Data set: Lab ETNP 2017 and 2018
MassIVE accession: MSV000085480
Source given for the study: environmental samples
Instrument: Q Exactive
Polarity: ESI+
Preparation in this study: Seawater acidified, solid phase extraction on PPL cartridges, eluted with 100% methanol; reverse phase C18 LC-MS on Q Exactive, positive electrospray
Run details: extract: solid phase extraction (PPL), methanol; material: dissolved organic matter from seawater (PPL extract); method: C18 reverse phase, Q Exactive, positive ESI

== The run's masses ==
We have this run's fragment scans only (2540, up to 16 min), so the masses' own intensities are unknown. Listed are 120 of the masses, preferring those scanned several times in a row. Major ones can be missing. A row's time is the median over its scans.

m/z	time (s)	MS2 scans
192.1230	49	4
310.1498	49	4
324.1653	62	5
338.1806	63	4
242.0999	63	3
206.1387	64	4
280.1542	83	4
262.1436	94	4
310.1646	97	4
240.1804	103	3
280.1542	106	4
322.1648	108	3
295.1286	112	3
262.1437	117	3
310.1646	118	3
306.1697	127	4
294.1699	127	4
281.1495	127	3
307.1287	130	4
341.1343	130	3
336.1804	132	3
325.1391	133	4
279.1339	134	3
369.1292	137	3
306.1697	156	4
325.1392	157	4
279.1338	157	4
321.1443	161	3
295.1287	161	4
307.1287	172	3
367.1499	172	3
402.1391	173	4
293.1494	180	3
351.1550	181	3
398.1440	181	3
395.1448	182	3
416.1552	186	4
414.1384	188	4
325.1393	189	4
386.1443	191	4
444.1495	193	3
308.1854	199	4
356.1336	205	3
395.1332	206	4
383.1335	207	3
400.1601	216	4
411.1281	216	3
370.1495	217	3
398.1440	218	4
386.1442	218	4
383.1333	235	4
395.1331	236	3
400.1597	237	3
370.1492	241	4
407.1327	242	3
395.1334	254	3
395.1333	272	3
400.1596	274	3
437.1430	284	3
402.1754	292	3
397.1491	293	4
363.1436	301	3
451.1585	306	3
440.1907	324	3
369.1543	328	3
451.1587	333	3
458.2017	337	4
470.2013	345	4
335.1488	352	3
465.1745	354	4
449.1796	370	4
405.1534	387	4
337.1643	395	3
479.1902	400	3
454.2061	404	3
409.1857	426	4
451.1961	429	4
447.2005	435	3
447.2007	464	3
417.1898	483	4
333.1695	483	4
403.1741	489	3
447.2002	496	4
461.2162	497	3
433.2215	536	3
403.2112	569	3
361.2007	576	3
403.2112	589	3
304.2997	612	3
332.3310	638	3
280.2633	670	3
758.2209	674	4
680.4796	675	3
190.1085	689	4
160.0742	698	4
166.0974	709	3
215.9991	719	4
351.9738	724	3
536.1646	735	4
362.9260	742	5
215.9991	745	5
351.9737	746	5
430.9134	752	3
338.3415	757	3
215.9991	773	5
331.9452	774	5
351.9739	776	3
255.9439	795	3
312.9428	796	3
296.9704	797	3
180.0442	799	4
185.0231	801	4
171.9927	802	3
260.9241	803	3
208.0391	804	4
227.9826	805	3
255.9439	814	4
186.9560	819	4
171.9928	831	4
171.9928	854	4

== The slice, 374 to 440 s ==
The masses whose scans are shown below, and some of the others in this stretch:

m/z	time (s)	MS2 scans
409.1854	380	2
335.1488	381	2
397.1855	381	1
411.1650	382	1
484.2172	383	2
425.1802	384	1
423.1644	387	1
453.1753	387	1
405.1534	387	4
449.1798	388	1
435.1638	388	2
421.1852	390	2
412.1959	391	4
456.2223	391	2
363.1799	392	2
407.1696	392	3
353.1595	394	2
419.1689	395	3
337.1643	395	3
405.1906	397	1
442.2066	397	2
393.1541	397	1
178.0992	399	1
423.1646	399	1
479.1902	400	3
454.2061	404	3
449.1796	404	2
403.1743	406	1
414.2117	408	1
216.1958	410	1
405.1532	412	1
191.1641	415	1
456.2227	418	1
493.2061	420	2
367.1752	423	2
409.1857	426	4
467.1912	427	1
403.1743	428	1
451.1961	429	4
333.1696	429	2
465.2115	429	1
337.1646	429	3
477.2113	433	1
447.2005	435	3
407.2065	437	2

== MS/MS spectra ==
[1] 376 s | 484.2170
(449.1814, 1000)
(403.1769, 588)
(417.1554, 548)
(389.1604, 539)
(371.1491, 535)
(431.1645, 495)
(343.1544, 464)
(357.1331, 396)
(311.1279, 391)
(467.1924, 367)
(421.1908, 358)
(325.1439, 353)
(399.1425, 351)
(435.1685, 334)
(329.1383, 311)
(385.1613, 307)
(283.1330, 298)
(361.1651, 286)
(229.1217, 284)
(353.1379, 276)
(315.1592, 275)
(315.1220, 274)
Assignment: Ion C23H34NO10+, likely [M+NH4]+ of C23H30O10; structure open. Estimated probability 0.94.
Assigned peaks: 229.1217 = C15H17O2+; 315.1592 = C19H23O4+; 325.1439 = C20H21O4+; 343.1544 = C20H23O5+; 353.1379 = C21H21O5+; 357.1331 = C20H21O6+; 361.1651 = C20H25O6+; 371.1491 = C21H23O6+; 389.1604 = C21H25O7+; 417.1554 = C22H25O8+; 449.1814 = C23H29O9+; 467.1924 = C23H31O10+

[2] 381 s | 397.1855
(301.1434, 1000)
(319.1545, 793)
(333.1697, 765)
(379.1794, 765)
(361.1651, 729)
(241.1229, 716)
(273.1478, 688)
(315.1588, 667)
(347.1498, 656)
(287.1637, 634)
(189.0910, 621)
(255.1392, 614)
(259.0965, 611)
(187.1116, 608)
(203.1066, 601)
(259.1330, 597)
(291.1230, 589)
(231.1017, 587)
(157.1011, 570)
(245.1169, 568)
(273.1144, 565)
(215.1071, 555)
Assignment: Ion C20H29O8+, likely [M+H]+ of C20H28O8; structure open. Estimated probability 0.94.
Assigned peaks: 157.1011 = C12H13+; 187.1116 = C13H15O+; 189.0910 = C12H13O2+; 203.1066 = C13H15O2+; 215.1071 = C14H15O2+; 231.1017 = C14H15O3+; 245.1169 = C15H17O3+; 259.1330 = C16H19O3+; 273.1478 = C17H21O3+; 287.1637 = C18H23O3+; 291.1230 = C16H19O5+; 301.1434 = C18H21O4+; 315.1588 = C19H23O4+; 319.1545 = C18H23O5+; 333.1697 = C19H25O5+; 347.1498 = C19H23O6+; 361.1651 = C20H25O6+

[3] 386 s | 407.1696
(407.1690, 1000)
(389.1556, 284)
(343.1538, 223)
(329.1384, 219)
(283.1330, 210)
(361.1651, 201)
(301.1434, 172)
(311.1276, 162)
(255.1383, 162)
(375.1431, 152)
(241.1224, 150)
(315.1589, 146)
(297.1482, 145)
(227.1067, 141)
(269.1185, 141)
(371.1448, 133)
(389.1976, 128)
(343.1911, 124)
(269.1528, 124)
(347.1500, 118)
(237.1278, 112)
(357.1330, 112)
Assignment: Ion C21H27O8+, likely [M+H]+ of C21H26O8; structure open. Estimated probability 0.92.
Assigned peaks: 227.1067 = C15H15O2+; 237.1278 = C17H17O+; 241.1224 = C16H17O2+; 255.1383 = C17H19O2+; 269.1528 = C18H21O2+; 283.1330 = C18H19O3+; 297.1482 = C19H21O3+; 301.1434 = C18H21O4+; 311.1276 = C19H19O4+; 315.1589 = C19H23O4+; 329.1384 = C19H21O5+; 343.1538 = C20H23O5+; 357.1330 = C20H21O6+; 361.1651 = C20H25O6+; 375.1431 = C20H23O7+; 407.1690 = C21H27O8+ precursor

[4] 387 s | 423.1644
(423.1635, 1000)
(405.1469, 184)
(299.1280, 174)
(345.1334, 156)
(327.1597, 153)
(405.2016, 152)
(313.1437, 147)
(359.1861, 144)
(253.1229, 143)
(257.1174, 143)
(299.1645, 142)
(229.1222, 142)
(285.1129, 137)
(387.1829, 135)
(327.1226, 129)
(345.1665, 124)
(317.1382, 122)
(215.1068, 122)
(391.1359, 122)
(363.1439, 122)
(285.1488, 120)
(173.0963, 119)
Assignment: Ion C21H27O9+, likely [M+H]+ of C21H26O9; structure open. Estimated probability 0.83.
Assigned peaks: 173.0963 = C12H13O+; 215.1068 = C14H15O2+; 229.1222 = C15H17O2+; 253.1229 = C17H17O2+; 257.1174 = C16H17O3+; 285.1129 = C17H17O4+; 285.1488 = C18H21O3+; 299.1280 = C18H19O4+; 299.1645 = C19H23O3+; 313.1437 = C19H21O4+; 317.1382 = C18H21O5+; 327.1226 = C19H19O5+; 327.1597 = C20H23O4+; 345.1334 = C19H21O6+; 363.1439 = C19H23O7+; 423.1635 = C21H27O9+ precursor

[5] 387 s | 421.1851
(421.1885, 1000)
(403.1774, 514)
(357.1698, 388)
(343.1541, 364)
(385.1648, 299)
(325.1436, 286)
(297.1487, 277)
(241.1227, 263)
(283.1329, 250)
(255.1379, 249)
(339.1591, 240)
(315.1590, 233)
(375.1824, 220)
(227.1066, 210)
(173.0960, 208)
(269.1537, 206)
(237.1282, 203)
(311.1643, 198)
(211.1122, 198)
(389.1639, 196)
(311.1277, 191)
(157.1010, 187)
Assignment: Ion C22H29O8+, likely [M+H]+ of C22H28O8; structure open. Estimated probability 0.91.
Assigned peaks: 157.1010 = C12H13+; 173.0960 = C12H13O+; 211.1122 = C15H15O+; 227.1066 = C15H15O2+; 237.1282 = C17H17O+; 241.1227 = C16H17O2+; 255.1379 = C17H19O2+; 269.1537 = C18H21O2+; 283.1329 = C18H19O3+; 297.1487 = C19H21O3+; 311.1277 = C19H19O4+; 311.1643 = C20H23O3+; 315.1590 = C19H23O4+; 325.1436 = C20H21O4+; 339.1591 = C21H23O4+; 343.1541 = C20H23O5+; 357.1698 = C21H25O5+; 385.1648 = C22H25O6+; 421.1885 = C22H29O8+ precursor

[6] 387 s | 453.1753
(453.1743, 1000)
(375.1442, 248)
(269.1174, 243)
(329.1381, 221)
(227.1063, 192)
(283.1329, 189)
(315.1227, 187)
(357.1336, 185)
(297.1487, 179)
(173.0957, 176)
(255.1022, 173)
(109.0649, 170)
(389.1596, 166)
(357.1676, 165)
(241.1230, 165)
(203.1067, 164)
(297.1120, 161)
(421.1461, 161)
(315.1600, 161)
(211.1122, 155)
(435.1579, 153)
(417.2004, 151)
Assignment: Tentative composition C22H29O10+. Estimated probability 0.81.
Assigned peaks: 109.0649 = C7H9O+; 173.0957 = C12H13O+; 203.1067 = C13H15O2+; 211.1122 = C15H15O+; 227.1063 = C15H15O2+; 241.1230 = C16H17O2+; 255.1022 = C16H15O3+; 269.1174 = C17H17O3+; 283.1329 = C18H19O3+; 297.1487 = C19H21O3+; 315.1227 = C18H19O5+; 315.1600 = C19H23O4+; 329.1381 = C19H21O5+; 357.1336 = C20H21O6+; 375.1442 = C20H23O7+; 389.1596 = C21H25O7+; 453.1743 = C22H29O10+ precursor

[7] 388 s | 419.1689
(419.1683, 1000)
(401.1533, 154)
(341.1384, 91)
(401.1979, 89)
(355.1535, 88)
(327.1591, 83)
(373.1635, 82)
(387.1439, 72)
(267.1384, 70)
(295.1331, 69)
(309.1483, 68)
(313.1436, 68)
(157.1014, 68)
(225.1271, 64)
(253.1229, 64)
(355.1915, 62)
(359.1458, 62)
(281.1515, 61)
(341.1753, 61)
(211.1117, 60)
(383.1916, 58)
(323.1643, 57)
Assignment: Ion formula C22H27O8+; adduct and structure open. A better scan would help confirm this. Estimated probability 0.94.
Assigned peaks: 157.1014 = C12H13+; 211.1117 = C15H15O+; 225.1271 = C16H17O+; 253.1229 = C17H17O2+; 267.1384 = C18H19O2+; 295.1331 = C19H19O3+; 309.1483 = C20H21O3+; 313.1436 = C19H21O4+; 323.1643 = C21H23O3+; 327.1591 = C20H23O4+; 341.1384 = C20H21O5+; 341.1753 = C21H25O4+; 355.1535 = C21H23O5+; 373.1635 = C21H25O6+; 387.1439 = C21H23O7+; 419.1683 = C22H27O8+ precursor

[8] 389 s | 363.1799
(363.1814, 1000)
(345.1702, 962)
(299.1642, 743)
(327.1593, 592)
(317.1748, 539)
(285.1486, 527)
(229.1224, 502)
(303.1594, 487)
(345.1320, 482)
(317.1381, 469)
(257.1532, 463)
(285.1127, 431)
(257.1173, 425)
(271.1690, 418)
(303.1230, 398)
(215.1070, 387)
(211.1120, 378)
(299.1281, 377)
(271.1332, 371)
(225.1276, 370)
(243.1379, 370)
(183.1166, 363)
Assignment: Ion formula C20H27O6+; adduct and structure open. Estimated probability 1.00.
Assigned peaks: 183.1166 = C14H15+; 211.1120 = C15H15O+; 215.1070 = C14H15O2+; 225.1276 = C16H17O+; 229.1224 = C15H17O2+; 243.1379 = C16H19O2+; 257.1173 = C16H17O3+; 257.1532 = C17H21O2+; 271.1332 = C17H19O3+; 271.1690 = C18H23O2+; 285.1127 = C17H17O4+; 285.1486 = C18H21O3+; 299.1281 = C18H19O4+; 299.1642 = C19H23O3+; 303.1230 = C17H19O5+; 303.1594 = C18H23O4+; 317.1381 = C18H21O5+; 317.1748 = C19H25O4+; 327.1593 = C20H23O4+; 345.1702 = C20H25O5+; 363.1814 = C20H27O6+ precursor

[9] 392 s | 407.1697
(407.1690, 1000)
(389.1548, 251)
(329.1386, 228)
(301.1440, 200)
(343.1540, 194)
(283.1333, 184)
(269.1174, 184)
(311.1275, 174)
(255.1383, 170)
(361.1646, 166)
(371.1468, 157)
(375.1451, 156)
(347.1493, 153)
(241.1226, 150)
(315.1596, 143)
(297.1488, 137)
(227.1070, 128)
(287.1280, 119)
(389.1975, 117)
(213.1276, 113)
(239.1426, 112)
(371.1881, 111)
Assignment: Ion C21H27O8+, likely [M+H]+ of C21H26O8; structure open. Estimated probability 0.75.
Assigned peaks: 213.1276 = C15H17O+; 227.1070 = C15H15O2+; 239.1426 = C17H19O+; 241.1226 = C16H17O2+; 255.1383 = C17H19O2+; 269.1174 = C17H17O3+; 283.1333 = C18H19O3+; 287.1280 = C17H19O4+; 297.1488 = C19H21O3+; 301.1440 = C18H21O4+; 311.1275 = C19H19O4+; 315.1596 = C19H23O4+; 329.1386 = C19H21O5+; 343.1540 = C20H23O5+; 347.1493 = C19H23O6+; 361.1646 = C20H25O6+; 407.1690 = C21H27O8+ precursor

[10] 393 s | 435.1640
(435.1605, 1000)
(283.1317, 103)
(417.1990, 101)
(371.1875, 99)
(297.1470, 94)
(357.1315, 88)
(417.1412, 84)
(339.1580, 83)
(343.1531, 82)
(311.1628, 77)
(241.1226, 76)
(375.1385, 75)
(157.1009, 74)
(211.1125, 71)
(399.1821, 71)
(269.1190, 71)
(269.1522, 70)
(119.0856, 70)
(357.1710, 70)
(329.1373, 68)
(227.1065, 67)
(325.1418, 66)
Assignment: Tentative composition C20H28NaO9+. Estimated probability 0.72.
Assigned peaks: 119.0856 = C9H11+; 157.1009 = C12H13+; 211.1125 = C15H15O+; 227.1065 = C15H15O2+; 241.1226 = C16H17O2+; 269.1522 = C16H22NaO2+; 297.1470 = C17H22NaO3+; 325.1418 = C18H22NaO4+; 343.1531 = C20H23O5+; 357.1315 = C18H22NaO6+; 435.1605 = C20H28NaO9+ precursor

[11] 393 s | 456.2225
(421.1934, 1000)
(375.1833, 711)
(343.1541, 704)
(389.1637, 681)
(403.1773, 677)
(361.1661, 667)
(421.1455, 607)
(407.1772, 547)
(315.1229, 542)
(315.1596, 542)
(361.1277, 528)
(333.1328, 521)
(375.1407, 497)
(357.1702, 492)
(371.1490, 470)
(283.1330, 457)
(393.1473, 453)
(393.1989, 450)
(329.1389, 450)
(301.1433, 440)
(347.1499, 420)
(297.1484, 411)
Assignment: Ion formula C22H34NO9+; adduct and structure open.

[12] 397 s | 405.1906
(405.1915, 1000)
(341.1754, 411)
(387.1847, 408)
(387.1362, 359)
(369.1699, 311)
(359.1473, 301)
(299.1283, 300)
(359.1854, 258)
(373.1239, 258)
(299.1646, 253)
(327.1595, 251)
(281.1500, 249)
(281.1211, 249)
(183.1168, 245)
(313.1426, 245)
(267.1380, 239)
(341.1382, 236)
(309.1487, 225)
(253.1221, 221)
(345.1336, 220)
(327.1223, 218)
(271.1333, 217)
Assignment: Ion C22H29O7+, likely [M+H]+ of C22H28O7; structure open. Estimated probability 0.83.
Assigned peaks: 183.1168 = C14H15+; 253.1221 = C17H17O2+; 267.1380 = C18H19O2+; 271.1333 = C17H19O3+; 299.1283 = C18H19O4+; 299.1646 = C19H23O3+; 309.1487 = C20H21O3+; 313.1426 = C19H21O4+; 327.1223 = C19H19O5+; 327.1595 = C20H23O4+; 341.1382 = C20H21O5+; 341.1754 = C21H25O4+; 345.1336 = C19H21O6+; 359.1854 = C21H27O5+; 369.1699 = C22H25O5+; 405.1915 = C22H29O7+ precursor

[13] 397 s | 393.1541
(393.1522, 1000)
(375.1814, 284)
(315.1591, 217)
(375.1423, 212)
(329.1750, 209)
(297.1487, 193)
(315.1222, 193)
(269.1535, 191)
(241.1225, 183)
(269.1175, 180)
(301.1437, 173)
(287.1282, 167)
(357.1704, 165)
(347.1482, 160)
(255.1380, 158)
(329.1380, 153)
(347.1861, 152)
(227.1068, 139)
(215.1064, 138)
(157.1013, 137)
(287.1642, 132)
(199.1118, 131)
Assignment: Tentative composition C20H25O8+. Estimated probability 0.90.
Assigned peaks: 157.1013 = C12H13+; 199.1118 = C14H15O+; 215.1064 = C14H15O2+; 227.1068 = C15H15O2+; 241.1225 = C16H17O2+; 255.1380 = C17H19O2+; 269.1175 = C17H17O3+; 269.1535 = C18H21O2+; 287.1282 = C17H19O4+; 287.1642 = C18H23O3+; 297.1487 = C19H21O3+; 301.1437 = C18H21O4+; 315.1222 = C18H19O5+; 315.1591 = C19H23O4+; 329.1380 = C19H21O5+; 347.1482 = C19H23O6+; 393.1522 = C20H25O8+ precursor

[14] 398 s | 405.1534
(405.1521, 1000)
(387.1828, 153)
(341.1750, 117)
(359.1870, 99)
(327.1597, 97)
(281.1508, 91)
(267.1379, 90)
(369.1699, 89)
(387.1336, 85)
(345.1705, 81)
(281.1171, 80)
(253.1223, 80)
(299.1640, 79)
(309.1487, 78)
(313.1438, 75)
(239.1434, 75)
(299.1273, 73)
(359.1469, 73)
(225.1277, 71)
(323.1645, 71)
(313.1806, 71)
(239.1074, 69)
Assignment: Tentative composition C21H25O8+. May be an in-source fragment. Estimated probability 0.61.
Assigned peaks: 225.1277 = C16H17O+; 239.1074 = C16H15O2+; 239.1434 = C17H19O+; 253.1223 = C17H17O2+; 267.1379 = C18H19O2+; 281.1171 = C18H17O3+; 299.1273 = C18H19O4+; 299.1640 = C19H23O3+; 309.1487 = C20H21O3+; 313.1438 = C19H21O4+; 327.1597 = C20H23O4+; 405.1521 = C21H25O8+ precursor

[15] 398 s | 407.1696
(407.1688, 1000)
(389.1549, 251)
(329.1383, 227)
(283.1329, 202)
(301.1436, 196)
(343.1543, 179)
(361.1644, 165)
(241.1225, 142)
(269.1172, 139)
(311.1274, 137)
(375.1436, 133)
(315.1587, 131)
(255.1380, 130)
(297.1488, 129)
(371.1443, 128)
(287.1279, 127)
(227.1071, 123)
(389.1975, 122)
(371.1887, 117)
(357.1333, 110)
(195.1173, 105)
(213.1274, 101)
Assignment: Ion C21H27O8+, likely [M+H]+ of C21H26O8; structure open. Estimated probability 0.92.
Assigned peaks: 195.1173 = C15H15+; 213.1274 = C15H17O+; 227.1071 = C15H15O2+; 241.1225 = C16H17O2+; 255.1380 = C17H19O2+; 269.1172 = C17H17O3+; 283.1329 = C18H19O3+; 287.1279 = C17H19O4+; 297.1488 = C19H21O3+; 301.1436 = C18H21O4+; 311.1274 = C19H19O4+; 315.1587 = C19H23O4+; 329.1383 = C19H21O5+; 343.1543 = C20H23O5+; 357.1333 = C20H21O6+; 361.1644 = C20H25O6+; 375.1436 = C20H23O7+; 407.1688 = C21H27O8+ precursor

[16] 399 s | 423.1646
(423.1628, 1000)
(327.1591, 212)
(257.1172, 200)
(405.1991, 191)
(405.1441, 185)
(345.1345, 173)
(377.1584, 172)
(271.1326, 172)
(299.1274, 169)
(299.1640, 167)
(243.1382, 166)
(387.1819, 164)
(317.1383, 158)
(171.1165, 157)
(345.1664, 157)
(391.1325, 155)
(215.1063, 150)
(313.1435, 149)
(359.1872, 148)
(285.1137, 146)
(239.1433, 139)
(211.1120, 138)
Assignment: Tentative composition C21H27O9+. Estimated probability 0.72.
Assigned peaks: 171.1165 = C13H15+; 211.1120 = C15H15O+; 215.1063 = C14H15O2+; 239.1433 = C17H19O+; 243.1382 = C16H19O2+; 257.1172 = C16H17O3+; 271.1326 = C17H19O3+; 299.1274 = C18H19O4+; 299.1640 = C19H23O3+; 313.1435 = C19H21O4+; 317.1383 = C18H21O5+; 327.1591 = C20H23O4+; 377.1584 = C20H25O7+; 423.1628 = C21H27O9+ precursor

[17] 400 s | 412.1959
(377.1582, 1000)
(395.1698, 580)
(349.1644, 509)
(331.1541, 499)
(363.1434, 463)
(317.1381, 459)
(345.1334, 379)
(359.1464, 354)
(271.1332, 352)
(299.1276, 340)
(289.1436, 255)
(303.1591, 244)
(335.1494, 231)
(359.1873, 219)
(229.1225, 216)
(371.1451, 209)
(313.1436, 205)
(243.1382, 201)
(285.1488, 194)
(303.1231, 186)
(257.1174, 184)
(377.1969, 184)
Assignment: Ion C20H30NO8+, likely [M+NH4]+ of C20H26O8; structure open. Estimated probability 0.97.
Assigned peaks: 229.1225 = C15H17O2+; 243.1382 = C16H19O2+; 271.1332 = C17H19O3+; 285.1488 = C18H21O3+; 289.1436 = C17H21O4+; 299.1276 = C18H19O4+; 303.1231 = C17H19O5+; 303.1591 = C18H23O4+; 313.1436 = C19H21O4+; 317.1381 = C18H21O5+; 331.1541 = C19H23O5+; 335.1494 = C18H23O6+; 345.1334 = C19H21O6+; 349.1644 = C19H25O6+; 363.1434 = C19H23O7+; 395.1698 = C20H27O8+

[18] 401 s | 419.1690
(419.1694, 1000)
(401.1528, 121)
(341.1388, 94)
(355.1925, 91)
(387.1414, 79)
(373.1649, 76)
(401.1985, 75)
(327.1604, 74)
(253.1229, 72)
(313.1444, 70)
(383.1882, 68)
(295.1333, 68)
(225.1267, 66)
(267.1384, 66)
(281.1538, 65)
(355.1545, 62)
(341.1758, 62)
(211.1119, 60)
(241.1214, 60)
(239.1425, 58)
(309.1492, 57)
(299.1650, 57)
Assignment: Ion formula C22H27O8+; adduct and structure open. A better scan would help confirm this. Estimated probability 0.95.
Assigned peaks: 211.1119 = C15H15O+; 225.1267 = C16H17O+; 239.1425 = C17H19O+; 241.1214 = C16H17O2+; 253.1229 = C17H17O2+; 267.1384 = C18H19O2+; 281.1538 = C19H21O2+; 295.1333 = C19H19O3+; 299.1650 = C19H23O3+; 309.1492 = C20H21O3+; 313.1444 = C19H21O4+; 341.1388 = C20H21O5+; 355.1545 = C21H23O5+; 373.1649 = C21H25O6+; 419.1694 = C22H27O8+ precursor

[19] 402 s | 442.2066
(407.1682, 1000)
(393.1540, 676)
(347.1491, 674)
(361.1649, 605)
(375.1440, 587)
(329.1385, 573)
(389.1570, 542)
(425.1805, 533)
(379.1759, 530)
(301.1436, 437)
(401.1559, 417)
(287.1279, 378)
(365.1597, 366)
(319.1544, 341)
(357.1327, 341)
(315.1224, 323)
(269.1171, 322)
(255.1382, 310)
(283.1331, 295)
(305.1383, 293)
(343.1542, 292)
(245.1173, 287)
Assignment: Ion C21H32NO9+, likely [M+NH4]+ of C21H28O9; structure open. Estimated probability 0.96.
Assigned peaks: 245.1173 = C15H17O3+; 283.1331 = C18H19O3+; 301.1436 = C18H21O4+; 305.1383 = C17H21O5+; 315.1224 = C18H19O5+; 319.1544 = C18H23O5+; 329.1385 = C19H21O5+; 343.1542 = C20H23O5+; 347.1491 = C19H23O6+; 357.1327 = C20H21O6+; 361.1649 = C20H25O6+; 365.1597 = C19H25O7+; 375.1440 = C20H23O7+; 379.1759 = C20H27O7+; 393.1540 = C20H25O8+; 425.1805 = C21H29O9+

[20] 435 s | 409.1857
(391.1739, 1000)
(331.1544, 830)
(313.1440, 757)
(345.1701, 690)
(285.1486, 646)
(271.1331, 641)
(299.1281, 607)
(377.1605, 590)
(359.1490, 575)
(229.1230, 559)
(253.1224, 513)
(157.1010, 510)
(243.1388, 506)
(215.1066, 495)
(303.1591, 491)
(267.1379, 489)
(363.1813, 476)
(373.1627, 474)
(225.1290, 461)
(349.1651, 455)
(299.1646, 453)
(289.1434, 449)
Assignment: Ion C21H29O8+, likely [M+H]+ of C21H28O8; structure open. Estimated probability 0.95.
Assigned peaks: 157.1010 = C12H13+; 215.1066 = C14H15O2+; 229.1230 = C15H17O2+; 243.1388 = C16H19O2+; 267.1379 = C18H19O2+; 271.1331 = C17H19O3+; 285.1486 = C18H21O3+; 289.1434 = C17H21O4+; 299.1281 = C18H19O4+; 299.1646 = C19H23O3+; 303.1591 = C18H23O4+; 313.1440 = C19H21O4+; 331.1544 = C19H23O5+; 345.1701 = C20H25O5+; 349.1651 = C19H25O6+; 359.1490 = C20H23O6+; 363.1813 = C20H27O6+; 377.1605 = C20H25O7+

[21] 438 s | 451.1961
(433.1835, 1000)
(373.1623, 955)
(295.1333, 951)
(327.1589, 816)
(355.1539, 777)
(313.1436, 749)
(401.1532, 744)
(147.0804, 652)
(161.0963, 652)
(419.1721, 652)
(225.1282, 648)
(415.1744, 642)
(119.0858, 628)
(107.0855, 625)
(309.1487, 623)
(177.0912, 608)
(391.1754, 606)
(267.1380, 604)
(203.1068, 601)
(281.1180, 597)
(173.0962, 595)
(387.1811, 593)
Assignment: Tentative composition C23H31O9+. Estimated probability 0.81.
Assigned peaks: 107.0855 = C8H11+; 119.0858 = C9H11+; 147.0804 = C10H11O+; 161.0963 = C11H13O+; 173.0962 = C12H13O+; 177.0912 = C11H13O2+; 203.1068 = C13H15O2+; 225.1282 = C16H17O+; 267.1380 = C18H19O2+; 309.1487 = C20H21O3+; 313.1436 = C19H21O4+; 327.1589 = C20H23O4+; 355.1539 = C21H23O5+; 387.1811 = C22H27O6+; 391.1754 = C21H27O7+; 415.1744 = C23H27O7+

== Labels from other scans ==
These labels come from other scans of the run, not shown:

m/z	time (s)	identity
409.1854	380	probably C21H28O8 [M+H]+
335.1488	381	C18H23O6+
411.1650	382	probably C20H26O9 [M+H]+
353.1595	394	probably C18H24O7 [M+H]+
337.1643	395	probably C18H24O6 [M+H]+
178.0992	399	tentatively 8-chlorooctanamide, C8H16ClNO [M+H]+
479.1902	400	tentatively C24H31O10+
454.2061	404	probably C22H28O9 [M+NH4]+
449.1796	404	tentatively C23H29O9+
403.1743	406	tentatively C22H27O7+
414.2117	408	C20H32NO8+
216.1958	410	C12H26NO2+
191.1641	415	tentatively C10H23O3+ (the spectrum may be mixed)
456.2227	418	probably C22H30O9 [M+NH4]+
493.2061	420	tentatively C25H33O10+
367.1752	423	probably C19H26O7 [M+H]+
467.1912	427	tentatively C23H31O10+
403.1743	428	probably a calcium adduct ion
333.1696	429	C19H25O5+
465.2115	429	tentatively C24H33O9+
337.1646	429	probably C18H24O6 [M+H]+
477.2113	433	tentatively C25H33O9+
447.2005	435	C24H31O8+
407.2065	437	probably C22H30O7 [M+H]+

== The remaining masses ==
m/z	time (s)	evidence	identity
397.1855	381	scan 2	probably C20H28O8 [M+H]+
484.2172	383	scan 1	probably C23H30O10 [M+NH4]+
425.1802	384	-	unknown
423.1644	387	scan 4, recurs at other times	probably C21H26O9 [M+H]+ (perhaps background, or a peak's tail)
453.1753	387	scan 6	tentatively C22H29O10+
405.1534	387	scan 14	tentatively C21H25O8+
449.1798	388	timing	probably [M+H-H2O]+ of the molecule that gives 484.2172 (C23H30O10)
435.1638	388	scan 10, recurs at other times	tentatively C20H28NaO9+ (perhaps background, or a peak's tail)
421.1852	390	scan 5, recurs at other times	probably C22H28O8 [M+H]+ (perhaps background, or a peak's tail)
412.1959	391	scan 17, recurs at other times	probably C20H26O8 [M+NH4]+ (perhaps background, or a peak's tail)
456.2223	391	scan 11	probably C22H34NO9+
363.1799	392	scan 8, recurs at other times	C20H27O6+ (perhaps background, or a peak's tail)
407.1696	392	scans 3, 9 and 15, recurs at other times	probably C21H26O8 [M+H]+ (perhaps background, or a peak's tail)
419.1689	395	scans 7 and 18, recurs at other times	probably C22H27O8+ (perhaps background, or a peak's tail)
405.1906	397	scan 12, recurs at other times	probably C22H28O7 [M+H]+ (perhaps background, or a peak's tail)
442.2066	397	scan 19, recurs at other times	probably C21H28O9 [M+NH4]+ (perhaps background, or a peak's tail)
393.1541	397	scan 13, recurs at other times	tentatively C20H25O8+ (perhaps background, or a peak's tail)
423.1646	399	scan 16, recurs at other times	tentatively C21H27O9+ (perhaps background, or a peak's tail)
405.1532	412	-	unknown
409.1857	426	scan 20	probably C21H28O8 [M+H]+
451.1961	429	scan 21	tentatively C23H31O9+

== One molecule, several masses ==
- At 383 s, 2 masses probably come from one molecule, C23H30O10: 484.2172 [M+NH4]+ and 449.1798 [M+H-H2O]+.